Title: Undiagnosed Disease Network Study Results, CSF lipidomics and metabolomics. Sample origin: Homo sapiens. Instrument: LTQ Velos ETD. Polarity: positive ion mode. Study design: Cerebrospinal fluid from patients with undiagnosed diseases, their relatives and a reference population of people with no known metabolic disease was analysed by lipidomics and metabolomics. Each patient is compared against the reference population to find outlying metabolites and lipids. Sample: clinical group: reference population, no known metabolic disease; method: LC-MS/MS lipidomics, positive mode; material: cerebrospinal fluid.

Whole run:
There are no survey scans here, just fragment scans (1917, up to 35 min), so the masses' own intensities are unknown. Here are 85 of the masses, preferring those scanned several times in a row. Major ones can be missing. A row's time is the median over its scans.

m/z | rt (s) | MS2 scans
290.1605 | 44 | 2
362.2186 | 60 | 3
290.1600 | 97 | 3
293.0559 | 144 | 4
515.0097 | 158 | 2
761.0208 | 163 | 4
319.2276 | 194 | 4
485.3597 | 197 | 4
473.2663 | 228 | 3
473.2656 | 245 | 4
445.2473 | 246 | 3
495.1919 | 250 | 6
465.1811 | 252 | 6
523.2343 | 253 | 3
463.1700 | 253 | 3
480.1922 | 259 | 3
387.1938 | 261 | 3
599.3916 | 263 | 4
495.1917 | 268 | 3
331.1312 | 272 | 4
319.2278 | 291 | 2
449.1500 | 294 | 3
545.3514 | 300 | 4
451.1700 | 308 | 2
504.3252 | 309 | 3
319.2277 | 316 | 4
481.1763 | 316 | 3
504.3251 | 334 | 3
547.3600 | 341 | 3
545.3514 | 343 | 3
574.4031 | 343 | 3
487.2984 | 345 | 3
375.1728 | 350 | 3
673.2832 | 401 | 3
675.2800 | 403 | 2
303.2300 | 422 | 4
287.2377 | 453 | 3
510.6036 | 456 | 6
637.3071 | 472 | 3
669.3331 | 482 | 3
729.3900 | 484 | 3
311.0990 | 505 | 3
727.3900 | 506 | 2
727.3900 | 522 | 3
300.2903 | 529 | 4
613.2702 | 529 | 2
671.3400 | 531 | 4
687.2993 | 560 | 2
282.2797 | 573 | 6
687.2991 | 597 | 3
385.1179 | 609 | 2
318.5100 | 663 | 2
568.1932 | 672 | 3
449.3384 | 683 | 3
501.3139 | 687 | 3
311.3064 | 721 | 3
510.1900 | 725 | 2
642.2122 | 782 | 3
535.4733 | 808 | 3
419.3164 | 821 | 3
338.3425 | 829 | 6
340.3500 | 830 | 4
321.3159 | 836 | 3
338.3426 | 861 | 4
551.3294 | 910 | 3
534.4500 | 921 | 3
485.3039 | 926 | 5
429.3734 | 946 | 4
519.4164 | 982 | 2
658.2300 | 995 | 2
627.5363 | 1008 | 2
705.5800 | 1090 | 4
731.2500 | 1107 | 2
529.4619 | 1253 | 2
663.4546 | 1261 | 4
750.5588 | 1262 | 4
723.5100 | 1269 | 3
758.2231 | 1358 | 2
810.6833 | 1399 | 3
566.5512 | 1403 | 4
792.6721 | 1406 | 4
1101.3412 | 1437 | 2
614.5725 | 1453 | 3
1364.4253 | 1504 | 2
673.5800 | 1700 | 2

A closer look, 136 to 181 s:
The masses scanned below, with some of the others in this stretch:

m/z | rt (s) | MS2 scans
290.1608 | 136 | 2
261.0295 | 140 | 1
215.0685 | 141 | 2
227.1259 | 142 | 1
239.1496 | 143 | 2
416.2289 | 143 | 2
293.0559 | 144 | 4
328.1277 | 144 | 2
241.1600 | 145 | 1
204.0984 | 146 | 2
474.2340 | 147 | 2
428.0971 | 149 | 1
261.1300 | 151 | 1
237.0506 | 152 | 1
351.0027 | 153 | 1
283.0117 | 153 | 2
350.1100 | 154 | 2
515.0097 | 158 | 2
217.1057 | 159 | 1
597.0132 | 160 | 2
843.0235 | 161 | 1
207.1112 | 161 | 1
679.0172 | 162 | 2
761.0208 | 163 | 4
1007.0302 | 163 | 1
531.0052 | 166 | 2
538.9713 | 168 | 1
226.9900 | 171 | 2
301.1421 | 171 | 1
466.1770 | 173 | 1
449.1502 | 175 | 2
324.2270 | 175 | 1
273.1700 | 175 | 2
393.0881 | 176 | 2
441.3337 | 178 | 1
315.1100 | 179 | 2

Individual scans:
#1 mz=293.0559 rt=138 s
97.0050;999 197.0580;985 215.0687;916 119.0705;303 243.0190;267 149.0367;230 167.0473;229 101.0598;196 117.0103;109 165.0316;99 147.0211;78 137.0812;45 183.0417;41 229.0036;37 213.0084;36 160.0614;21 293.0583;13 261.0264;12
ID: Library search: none. Ranked ion formulas (unconfirmed): C7H19O8P2+ 0.14. Small ions: 119.0705 C5H11O3+, 101.0598 C5H9O2+.

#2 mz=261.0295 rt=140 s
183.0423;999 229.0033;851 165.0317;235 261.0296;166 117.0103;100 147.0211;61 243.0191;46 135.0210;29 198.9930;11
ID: Reads as metal adduct ion. Confidence 0.72.

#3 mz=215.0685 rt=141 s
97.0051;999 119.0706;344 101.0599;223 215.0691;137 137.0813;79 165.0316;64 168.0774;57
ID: Ion formula probably C6H16O6P+. Confidence 0.68.
Fragment ions:
  215.0691: precursor
  165.0316: C5H10O4P+
  119.0706: C5H11O3+
  101.0599: C5H9O2+
  97.0051: CH6O3P+

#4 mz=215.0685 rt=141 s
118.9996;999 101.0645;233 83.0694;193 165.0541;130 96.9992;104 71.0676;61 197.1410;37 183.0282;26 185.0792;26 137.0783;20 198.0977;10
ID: Ion formula probably C11H12NaO3+. This scan alone may not settle the call. Much of the strong signal is not assigned to this ion.

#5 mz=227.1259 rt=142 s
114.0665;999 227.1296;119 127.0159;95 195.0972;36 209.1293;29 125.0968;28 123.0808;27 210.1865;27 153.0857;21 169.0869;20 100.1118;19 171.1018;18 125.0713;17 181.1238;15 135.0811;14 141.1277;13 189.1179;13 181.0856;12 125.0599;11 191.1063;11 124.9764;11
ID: The ion at 114.0665 would be the monomer if this is a proton-bound dimer. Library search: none. Ranked ion formulas (unconfirmed): C8H15N6O2+ 0.11. Small ions: 114.0665 C4H8N3O+.

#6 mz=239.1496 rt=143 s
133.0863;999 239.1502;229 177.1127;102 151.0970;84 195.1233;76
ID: Best structure, with high confidence: pentaethylene glycol, OCCOCCOCCOCCOCCO (C10H22O6, [M+H]+). Confidence 0.93. Likely class: Organooxygen compounds.
Ranked candidates for C10H22O6 [M+H]+:
  pentaethylene glycol, OCCOCCOCCOCCOCCO, p=93%
  other, p=7%
Fragment ions:
  239.1502: precursor
  195.1233: C8H19O5+
  177.1127: C8H17O4+
  151.0970: C6H15O4+
  133.0863: C6H13O3+

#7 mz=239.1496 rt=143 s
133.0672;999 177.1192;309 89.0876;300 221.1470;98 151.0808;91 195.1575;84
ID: The ion is C10H23O6+. This scan alone may not settle the call. Much of the strong signal is not assigned to this ion.

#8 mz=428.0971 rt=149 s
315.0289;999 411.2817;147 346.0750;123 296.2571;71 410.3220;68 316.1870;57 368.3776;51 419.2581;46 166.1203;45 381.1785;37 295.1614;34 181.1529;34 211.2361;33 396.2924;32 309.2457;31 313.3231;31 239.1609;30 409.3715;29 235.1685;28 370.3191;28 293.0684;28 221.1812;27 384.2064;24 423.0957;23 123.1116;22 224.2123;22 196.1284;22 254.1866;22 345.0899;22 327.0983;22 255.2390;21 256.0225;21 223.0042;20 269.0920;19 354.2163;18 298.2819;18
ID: Ion formula probably C21H23BrN3O2+. This scan alone may not settle the call. Much of the strong signal is not assigned to this ion.

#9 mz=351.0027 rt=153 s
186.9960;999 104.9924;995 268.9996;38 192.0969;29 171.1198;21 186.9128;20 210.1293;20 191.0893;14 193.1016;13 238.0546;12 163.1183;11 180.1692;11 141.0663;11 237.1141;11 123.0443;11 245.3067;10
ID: Reads as salt cluster ion (C8H12O8Na5+). Confidence 0.97.

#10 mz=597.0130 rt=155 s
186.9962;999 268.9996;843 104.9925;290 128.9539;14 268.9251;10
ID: Reads as salt cluster ion (C14H21O14Na8+). Confidence 0.94.

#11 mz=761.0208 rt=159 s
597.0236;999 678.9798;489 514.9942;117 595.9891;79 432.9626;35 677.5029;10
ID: Reads as salt cluster ion (C18H27O18Na10+). This scan alone may not settle the call. Confidence 0.84.

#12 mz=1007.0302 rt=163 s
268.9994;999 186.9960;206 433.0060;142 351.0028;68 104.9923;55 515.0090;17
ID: Reads as salt cluster ion (C24H36O24Na13+). Confidence 0.54.

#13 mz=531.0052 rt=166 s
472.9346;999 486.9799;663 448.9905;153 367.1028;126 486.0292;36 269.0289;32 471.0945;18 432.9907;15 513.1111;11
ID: Reads as inorganic or metal-containing ion. This scan alone may not settle the call. Confidence 0.78.

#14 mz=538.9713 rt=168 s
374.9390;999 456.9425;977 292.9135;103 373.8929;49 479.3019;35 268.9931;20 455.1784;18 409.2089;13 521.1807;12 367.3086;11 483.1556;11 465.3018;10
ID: Reads as inorganic or metal-containing ion. This scan alone may not settle the call. Confidence 0.78.

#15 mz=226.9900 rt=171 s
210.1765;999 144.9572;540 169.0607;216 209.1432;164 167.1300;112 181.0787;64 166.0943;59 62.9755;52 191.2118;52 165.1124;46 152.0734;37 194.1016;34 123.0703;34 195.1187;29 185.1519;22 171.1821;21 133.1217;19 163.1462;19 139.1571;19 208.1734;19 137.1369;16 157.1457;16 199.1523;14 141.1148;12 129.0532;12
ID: Reads as inorganic or metal-containing ion. This scan alone may not settle the call. Confidence 0.64.

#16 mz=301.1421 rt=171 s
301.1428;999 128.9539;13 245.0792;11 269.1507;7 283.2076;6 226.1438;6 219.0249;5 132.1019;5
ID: The ion is C16H22NaO4+. Another ion of the same compound would help confirm this.

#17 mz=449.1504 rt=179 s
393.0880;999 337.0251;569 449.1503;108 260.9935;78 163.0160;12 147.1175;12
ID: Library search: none. Ranked ion formulas (unconfirmed): C19H31O8P2+ 0.09. Neutral losses: C4H8 to 393.0880.

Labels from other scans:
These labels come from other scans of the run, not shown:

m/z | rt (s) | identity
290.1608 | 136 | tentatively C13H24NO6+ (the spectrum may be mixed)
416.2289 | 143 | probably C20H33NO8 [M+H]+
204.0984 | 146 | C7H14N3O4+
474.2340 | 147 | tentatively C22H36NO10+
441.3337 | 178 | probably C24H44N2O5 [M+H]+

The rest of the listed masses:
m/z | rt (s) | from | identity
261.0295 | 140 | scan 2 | probably a metal adduct ion
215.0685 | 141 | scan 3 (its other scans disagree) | tentatively C6H16O6P+
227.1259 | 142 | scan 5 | unassigned
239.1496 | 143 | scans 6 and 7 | pentaethylene glycol, C10H22O6 [M+H]+, usually a lab contaminant
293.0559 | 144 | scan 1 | unassigned
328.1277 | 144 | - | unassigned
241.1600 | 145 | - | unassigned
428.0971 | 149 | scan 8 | tentatively C21H23BrN3O2+ (the spectrum may be mixed)
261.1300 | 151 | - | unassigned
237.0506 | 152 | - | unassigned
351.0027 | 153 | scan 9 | probably a salt cluster ion
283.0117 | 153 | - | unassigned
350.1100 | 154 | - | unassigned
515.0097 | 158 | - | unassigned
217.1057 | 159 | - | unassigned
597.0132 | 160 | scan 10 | probably a salt cluster ion
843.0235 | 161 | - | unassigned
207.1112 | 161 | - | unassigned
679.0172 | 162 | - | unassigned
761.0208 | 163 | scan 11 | probably a salt cluster ion
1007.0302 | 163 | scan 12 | probably a salt cluster ion
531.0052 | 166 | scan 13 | probably an inorganic or metal-containing ion
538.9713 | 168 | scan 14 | probably an inorganic or metal-containing ion
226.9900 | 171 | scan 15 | probably an inorganic or metal-containing ion
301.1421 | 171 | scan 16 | probably C16H22NaO4+
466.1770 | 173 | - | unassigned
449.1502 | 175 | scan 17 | unassigned
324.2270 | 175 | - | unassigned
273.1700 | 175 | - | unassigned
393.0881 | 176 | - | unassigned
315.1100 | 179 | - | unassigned